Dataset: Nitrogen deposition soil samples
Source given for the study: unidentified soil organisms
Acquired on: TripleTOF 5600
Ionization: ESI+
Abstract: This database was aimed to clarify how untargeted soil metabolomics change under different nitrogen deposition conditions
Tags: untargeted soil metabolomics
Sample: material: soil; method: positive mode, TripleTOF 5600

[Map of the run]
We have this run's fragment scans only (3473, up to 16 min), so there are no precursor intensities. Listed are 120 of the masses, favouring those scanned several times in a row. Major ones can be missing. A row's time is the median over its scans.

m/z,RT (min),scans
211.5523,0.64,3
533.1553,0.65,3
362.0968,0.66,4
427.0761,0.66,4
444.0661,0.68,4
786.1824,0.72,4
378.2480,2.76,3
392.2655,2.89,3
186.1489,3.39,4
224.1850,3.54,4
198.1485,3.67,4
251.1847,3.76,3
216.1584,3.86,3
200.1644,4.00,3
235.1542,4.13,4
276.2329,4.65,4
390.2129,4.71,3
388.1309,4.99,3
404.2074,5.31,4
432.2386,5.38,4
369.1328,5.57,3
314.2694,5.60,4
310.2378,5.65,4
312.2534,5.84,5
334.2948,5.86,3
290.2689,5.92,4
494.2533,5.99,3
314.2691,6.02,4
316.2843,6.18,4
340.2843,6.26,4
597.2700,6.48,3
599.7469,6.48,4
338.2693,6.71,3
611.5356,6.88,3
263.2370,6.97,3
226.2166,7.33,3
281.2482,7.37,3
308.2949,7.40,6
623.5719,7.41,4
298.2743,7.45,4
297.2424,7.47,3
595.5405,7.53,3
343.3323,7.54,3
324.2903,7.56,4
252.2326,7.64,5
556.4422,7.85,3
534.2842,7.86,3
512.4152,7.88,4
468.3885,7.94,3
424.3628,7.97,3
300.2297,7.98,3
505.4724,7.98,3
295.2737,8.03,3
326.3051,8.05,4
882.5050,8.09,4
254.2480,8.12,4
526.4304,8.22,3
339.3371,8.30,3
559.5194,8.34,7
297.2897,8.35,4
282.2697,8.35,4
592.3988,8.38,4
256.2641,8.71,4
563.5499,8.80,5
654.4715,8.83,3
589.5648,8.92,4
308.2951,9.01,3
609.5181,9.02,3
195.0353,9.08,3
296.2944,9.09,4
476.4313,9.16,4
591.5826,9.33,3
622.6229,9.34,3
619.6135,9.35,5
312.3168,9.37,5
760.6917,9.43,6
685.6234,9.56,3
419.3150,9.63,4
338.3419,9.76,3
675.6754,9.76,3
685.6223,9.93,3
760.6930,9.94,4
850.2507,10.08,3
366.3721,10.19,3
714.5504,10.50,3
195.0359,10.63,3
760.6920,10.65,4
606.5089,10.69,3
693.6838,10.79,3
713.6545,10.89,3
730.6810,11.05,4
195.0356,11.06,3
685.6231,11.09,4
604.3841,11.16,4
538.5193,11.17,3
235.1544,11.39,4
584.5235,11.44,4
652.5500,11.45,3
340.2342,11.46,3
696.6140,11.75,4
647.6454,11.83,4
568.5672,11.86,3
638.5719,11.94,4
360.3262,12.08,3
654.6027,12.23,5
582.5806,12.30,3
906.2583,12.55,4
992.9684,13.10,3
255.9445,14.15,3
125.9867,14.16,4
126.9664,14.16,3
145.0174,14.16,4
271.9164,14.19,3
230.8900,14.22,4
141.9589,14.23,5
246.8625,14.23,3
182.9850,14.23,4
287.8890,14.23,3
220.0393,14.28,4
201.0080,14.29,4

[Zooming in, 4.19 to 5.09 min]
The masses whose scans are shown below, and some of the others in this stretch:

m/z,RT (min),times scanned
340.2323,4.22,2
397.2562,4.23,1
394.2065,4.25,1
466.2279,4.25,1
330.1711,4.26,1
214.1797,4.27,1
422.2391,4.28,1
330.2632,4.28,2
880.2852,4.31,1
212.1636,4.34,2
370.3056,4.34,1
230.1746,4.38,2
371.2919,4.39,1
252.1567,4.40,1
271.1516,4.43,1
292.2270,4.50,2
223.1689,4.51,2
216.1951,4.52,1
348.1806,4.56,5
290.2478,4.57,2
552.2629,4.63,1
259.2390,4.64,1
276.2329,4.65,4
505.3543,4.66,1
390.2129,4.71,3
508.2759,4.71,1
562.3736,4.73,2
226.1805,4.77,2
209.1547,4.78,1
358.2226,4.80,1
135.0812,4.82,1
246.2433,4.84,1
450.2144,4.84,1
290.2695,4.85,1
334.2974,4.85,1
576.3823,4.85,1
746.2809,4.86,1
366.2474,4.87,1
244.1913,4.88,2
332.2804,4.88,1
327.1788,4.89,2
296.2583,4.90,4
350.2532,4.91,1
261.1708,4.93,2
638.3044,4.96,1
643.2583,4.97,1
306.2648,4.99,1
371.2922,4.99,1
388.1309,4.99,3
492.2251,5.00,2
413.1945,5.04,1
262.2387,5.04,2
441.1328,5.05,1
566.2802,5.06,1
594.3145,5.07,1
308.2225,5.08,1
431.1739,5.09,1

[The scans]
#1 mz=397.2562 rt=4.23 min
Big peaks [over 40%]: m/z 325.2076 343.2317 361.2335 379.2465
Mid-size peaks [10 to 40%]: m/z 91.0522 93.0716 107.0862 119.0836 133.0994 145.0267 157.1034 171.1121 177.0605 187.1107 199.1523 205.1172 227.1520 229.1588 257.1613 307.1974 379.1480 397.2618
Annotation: Precursor loses H2O to 379.2465, 2 H2O to 361.2335. Fragments with one fitting formula: 107.0862 C8H11+.

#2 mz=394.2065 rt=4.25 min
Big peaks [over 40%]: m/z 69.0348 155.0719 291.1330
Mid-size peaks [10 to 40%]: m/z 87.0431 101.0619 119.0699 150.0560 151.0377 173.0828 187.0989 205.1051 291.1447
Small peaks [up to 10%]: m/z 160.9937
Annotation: Ion formula C17H32NO9+; adduct and structure open.
Fragment ions:
87.0431: C4H7O2+
119.0699: C5H11O3+
150.0560: C8H8NO2+
155.0719: C11H9N+•
173.0828: C11H11NO+•
187.0989: C12H13NO+•
291.1447: C13H23O7+

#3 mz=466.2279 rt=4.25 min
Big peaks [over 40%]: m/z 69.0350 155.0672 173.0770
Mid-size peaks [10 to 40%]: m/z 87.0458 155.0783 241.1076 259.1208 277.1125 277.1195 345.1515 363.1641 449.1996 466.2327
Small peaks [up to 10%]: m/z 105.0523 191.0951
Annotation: Ion formula C20H36NO11+; adduct and structure open. A better scan would help confirm this.

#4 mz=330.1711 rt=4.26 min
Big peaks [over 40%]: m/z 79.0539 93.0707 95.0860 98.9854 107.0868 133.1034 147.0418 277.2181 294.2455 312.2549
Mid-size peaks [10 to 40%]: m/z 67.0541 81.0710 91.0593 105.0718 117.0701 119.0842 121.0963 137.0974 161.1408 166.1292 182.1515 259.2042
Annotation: Fragments with one fitting formula: 161.1408 C6H17N4O+, 121.0963 C4H13N2O2+, 117.0701 C9H9+, 95.0860 C7H11+, 93.0707 C7H9+, 81.0710 C6H9+, 79.0539 C6H7+, 67.0541 C5H7+.

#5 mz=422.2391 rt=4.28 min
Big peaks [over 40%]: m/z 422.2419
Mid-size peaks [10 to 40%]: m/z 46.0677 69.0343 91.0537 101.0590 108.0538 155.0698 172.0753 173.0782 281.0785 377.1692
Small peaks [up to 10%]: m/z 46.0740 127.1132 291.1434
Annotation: Fragments with one fitting formula: 91.0537 C7H7+, 69.0343 C4H5O+. Commonly read as 91.0537 (benzyl or tropylium), though other structures fit.

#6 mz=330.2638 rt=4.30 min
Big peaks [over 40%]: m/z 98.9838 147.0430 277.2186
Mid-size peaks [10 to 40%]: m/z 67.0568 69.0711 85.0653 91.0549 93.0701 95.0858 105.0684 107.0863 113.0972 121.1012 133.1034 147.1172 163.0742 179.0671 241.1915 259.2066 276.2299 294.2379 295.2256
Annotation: C18H36NO4+; most likely C18H35NO4 as [M+H]+. No structure assigned.

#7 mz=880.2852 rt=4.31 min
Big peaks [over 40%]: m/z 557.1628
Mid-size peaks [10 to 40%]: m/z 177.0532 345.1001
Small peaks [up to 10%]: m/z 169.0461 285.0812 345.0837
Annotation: Tentatively COc1cc(C=CC(=O)OCC2OC(COC(C)=O)(OC3OC(COC(C)=O)C(OC(C)=O)C(O)C3OC(C)=O)C(OC(=O)C=Cc3ccc(O)c(OC)c3)C2O)ccc1O or a related isomer (C40H46O21, [M+NH4]+).
Fragment ions:
285.0812: C9H17O10+
345.0837: C14H17O10+
345.1001: C21H15NO4+•
557.1628: C28H29O12+

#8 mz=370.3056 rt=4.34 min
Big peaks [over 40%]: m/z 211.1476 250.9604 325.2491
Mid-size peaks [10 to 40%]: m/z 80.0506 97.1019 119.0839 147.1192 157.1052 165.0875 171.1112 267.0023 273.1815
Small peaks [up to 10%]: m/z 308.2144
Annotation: Precursor loses C2H7N to 325.2491. Fragments with one fitting formula: 97.1019 C7H13+, 80.0506 C5H6N+.

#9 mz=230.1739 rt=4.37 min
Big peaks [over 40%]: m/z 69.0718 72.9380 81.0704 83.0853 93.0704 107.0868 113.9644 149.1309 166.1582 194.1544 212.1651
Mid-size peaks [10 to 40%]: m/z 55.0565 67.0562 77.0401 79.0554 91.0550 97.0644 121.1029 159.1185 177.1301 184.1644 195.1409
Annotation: Ion formula C12H24NO3+; adduct and structure open. A better scan would help confirm this.

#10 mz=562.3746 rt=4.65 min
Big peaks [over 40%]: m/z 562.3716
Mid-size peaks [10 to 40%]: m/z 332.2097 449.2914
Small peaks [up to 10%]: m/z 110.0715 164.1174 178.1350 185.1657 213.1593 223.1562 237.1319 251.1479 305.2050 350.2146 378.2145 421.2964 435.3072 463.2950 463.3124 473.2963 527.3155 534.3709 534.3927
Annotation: Best ion formula, uncertain: C28H48N7O5+. A better scan would help confirm this.
Fragment ions:
110.0715: C5H8N3+
164.1174: C9H14N3+
185.1657: C10H21N2O+
213.1593: C11H21N2O2+
223.1562: C11H19N4O+
350.2146: C12H28N7O5+
378.2145: C18H28N5O4+
435.3072: C22H39N6O3+
449.2914: C27H37N4O2+
463.3124: C24H41N5O4+•
562.3716: C28H48N7O5+ precursor

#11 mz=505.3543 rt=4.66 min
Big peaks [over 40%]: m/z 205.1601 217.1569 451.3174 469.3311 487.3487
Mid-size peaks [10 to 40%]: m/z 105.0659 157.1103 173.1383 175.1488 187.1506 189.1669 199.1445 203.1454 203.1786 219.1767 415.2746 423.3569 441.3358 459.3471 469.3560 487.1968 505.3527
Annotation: Ion formula C30H49O6+; adduct and structure open.

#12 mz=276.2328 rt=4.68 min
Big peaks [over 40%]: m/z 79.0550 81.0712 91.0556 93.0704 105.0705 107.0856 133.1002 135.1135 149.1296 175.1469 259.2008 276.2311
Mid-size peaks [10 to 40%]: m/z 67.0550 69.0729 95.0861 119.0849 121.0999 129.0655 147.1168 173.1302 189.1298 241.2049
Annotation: Ion formula C18H30NO+; adduct and structure open. A better scan would help confirm this.

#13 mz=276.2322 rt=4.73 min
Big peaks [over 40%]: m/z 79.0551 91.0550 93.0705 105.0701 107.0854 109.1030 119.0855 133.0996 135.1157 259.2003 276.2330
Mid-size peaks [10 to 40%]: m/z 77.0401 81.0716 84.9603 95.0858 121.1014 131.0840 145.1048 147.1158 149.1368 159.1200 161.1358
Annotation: Ion formula C18H30NO+; adduct and structure open. A better scan would help confirm this.
Fragment ions:
79.0551: C6H7+
91.0550: C7H7+
93.0705: C7H9+
95.0858: C7H11+
105.0701: C8H9+
107.0854: C8H11+
119.0855: C9H11+
121.1014: C9H13+
147.1158: C11H15+
276.2330: C18H30NO+ precursor

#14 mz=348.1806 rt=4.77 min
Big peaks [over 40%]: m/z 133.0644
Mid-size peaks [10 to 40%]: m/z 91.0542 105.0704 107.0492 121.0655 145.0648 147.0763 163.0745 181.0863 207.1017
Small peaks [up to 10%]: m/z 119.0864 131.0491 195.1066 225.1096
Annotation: C19H26NO5+; most likely C19H22O5 as [M+NH4]+. No structure assigned.
Fragment ions:
91.0542: C7H7+
105.0704: C8H9+
107.0492: C7H7O+
119.0864: C9H11+
121.0655: C8H9O+
131.0491: C9H7O+
133.0644: C9H9O+
145.0648: C10H9O+
163.0745: C10H11O2+
181.0863: C10H13O3+
207.1017: C12H15O3+
Candidates for C19H22O5 [M+NH4]+, with the chance of each:
OCC(O)COc1ccc(Cc2ccc(OCC3CO3)cc2)cc1 (0.09)
OCC(O)COc1ccccc1Cc1ccccc1OCC1CO1 (0.06)
OCC(O)COc1ccccc1Cc1ccc(OCC2CO2)cc1 (0.05)
none of these (0.80)

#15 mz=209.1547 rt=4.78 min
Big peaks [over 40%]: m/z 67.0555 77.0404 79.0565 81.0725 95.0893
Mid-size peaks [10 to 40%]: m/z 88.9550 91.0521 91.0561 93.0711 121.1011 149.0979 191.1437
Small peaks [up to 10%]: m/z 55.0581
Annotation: Best ion formula, uncertain: C13H21O2+. Another ion of the same compound would help confirm this. Some main peaks are unassigned, so the spectrum may be mixed.

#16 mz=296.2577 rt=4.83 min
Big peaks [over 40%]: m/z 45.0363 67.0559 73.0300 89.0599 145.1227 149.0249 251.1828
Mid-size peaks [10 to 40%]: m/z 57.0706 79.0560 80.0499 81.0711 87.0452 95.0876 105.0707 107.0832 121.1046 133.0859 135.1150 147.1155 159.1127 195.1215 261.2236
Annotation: Best ion formula, uncertain: C18H34NO2+. A better scan would help confirm this. Some main peaks are unassigned, so the spectrum may be mixed.

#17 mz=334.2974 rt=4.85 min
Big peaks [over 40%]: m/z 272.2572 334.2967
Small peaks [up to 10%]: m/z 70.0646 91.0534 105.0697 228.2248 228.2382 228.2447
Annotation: Tentatively 2-[2-[decyl-[2-(2-hydroxyethoxy)ethyl]amino]ethoxy]ethanol, CCCCCCCCCCN(CCOCCO)CCOCCO or a related isomer (C18H39NO4, [M+H]+). A better scan would help confirm this.
Fragment ions:
70.0646: C4H8N+
91.0534: C7H7+
105.0697: C8H9+
272.2572: C16H34NO2+ (C2H6O2 lost)
334.2967: C18H40NO4+ precursor

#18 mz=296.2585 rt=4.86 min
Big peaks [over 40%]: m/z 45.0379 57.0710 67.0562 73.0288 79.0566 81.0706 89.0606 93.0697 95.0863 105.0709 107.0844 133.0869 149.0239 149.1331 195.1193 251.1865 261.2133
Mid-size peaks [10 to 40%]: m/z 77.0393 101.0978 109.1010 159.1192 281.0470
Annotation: Best ion formula, uncertain: C18H34NO2+. Some main peaks are unassigned, so the spectrum may be mixed.

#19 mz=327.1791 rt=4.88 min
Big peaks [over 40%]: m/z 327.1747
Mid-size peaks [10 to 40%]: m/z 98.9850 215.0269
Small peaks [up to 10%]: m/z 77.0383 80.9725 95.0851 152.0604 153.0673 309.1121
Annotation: Fragments with one fitting formula: 95.0851 C7H11+, 77.0383 C6H5+.

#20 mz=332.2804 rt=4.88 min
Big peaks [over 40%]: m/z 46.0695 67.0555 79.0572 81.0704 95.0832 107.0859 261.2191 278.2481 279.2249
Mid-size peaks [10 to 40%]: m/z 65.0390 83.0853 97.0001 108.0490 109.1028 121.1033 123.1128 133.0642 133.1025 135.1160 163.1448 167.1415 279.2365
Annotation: Best ion formula, uncertain: C18H38NO4+.

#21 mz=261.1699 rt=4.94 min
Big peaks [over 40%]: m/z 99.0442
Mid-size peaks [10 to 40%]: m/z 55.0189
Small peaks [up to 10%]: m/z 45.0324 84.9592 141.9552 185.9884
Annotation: Tentatively 2-[2-(2-butoxyethoxy)ethoxy]ethyl prop-2-enoate, C=CC(=O)OCCOCCOCCOCCCC (C13H24O5, [M+H]+).
Fragment ions:
45.0324: C2H5O+
55.0189: C3H3O+
99.0442: C5H7O2+
Candidates for C13H24O5 [M+H]+, with the chance of each:
2-[2-(2-butoxyethoxy)ethoxy]ethyl prop-2-enoate, C=CC(=O)OCCOCCOCCOCCCC (0.63)
none of these (0.37)

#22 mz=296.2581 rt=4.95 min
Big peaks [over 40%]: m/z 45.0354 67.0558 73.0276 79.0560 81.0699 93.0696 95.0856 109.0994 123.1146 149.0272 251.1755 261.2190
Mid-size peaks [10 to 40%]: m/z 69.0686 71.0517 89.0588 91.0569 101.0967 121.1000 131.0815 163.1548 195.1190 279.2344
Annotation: Ion formula C18H34NO2+; adduct and structure open. A better scan would help confirm this. Some main peaks are unassigned, so the spectrum may be mixed.

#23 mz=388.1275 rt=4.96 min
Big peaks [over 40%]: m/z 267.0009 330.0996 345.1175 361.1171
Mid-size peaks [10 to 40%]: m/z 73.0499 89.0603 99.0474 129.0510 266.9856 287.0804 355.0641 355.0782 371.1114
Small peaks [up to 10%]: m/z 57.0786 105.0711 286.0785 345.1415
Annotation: Precursor loses HCN to 361.1171. Fragments with one fitting formula: 89.0603 C4H9O2+. Commonly read as 89.0603 (polyethylene glycol unit), though other structures fit.

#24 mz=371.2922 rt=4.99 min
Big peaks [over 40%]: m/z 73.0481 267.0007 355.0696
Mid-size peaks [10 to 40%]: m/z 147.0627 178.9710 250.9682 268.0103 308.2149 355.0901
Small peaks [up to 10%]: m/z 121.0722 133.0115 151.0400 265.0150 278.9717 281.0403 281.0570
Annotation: Reads as siloxane background ion.

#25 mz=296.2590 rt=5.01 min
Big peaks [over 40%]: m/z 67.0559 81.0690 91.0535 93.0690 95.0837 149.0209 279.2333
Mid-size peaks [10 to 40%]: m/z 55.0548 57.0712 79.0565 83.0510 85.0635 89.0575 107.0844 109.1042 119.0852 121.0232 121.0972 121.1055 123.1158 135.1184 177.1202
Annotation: Ion formula C18H34NO2+; adduct and structure open. A better scan would help confirm this. Some main peaks are unassigned, so the spectrum may be mixed.

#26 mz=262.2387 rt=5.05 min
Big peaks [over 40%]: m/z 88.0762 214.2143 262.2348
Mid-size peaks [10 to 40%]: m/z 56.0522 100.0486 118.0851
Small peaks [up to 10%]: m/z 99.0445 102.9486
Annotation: Fragments with one fitting formula: 88.0762 C4H10NO+.

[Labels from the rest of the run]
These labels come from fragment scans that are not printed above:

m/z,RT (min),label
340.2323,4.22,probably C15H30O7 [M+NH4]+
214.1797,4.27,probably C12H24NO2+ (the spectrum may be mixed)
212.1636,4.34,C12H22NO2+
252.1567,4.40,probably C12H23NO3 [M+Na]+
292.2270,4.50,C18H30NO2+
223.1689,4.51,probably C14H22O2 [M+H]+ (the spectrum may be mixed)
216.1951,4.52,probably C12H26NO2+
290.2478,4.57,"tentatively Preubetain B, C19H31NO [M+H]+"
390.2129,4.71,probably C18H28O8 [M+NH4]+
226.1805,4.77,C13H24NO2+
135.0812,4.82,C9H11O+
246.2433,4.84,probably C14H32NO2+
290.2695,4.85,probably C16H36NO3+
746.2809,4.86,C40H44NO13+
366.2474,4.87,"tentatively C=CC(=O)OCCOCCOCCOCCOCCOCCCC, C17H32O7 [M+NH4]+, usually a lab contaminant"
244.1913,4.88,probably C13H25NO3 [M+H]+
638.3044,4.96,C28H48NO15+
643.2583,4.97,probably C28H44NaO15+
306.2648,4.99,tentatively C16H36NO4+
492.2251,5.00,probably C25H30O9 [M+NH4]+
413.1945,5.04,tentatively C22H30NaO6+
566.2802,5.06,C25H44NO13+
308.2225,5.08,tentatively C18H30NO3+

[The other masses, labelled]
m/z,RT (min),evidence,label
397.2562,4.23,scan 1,unassigned
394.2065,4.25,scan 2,C17H32NO9+
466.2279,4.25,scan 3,probably C20H36NO11+
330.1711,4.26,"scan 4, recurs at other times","unassigned (perhaps background, or a peak's tail)"
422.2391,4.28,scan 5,unassigned
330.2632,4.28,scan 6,probably C18H35NO4 [M+H]+
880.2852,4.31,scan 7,"tentatively COc1cc(C=CC(=O)OCC2OC(COC(C)=O)(OC3OC(COC(C)=O)C(OC(C)=O)C(O)C3OC(C)=O)C(OC(=O)C=Cc3ccc(O)c(OC)c3)C2O)ccc1O or an isomer, C40H46O21 [M+NH4]+"
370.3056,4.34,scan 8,unassigned
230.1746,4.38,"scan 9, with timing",probably [M+H]+ of the molecule that gives 252.1567 (C12H23NO3)
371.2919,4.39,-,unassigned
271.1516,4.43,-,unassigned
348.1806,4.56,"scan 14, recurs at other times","probably C19H22O5 [M+NH4]+ (perhaps background, or a peak's tail)"
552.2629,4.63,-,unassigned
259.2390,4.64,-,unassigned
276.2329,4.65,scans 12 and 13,probably C18H30NO+
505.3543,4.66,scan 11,probably C30H49O6+
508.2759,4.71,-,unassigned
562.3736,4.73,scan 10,tentatively C28H48N7O5+
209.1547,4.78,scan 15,tentatively C13H21O2+ (the spectrum may be mixed)
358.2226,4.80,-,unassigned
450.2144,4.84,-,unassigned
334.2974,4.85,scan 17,"tentatively 2-[2-[decyl-[2-(2-hydroxyethoxy)ethyl]amino]ethoxy]ethanol or an isomer, C18H39NO4 [M+H]+, usually a lab contaminant"
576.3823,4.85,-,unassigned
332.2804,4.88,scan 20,tentatively C18H38NO4+
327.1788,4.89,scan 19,unassigned
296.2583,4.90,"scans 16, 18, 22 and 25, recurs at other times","tentatively C18H34NO2+ (the spectrum may be mixed) (perhaps background, or a peak's tail)"
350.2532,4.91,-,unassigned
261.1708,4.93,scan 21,"tentatively 2-[2-(2-butoxyethoxy)ethoxy]ethyl prop-2-enoate, C13H24O5 [M+H]+, usually a lab contaminant"
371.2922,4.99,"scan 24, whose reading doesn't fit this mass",unassigned
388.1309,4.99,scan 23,unassigned
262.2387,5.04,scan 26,unassigned
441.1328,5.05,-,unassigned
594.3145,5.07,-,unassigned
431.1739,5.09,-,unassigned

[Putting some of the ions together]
- At 4.40 min, 2 masses probably come from one molecule, C12H23NO3: 252.1567 [M+Na]+ and 230.1746 [M+H]+.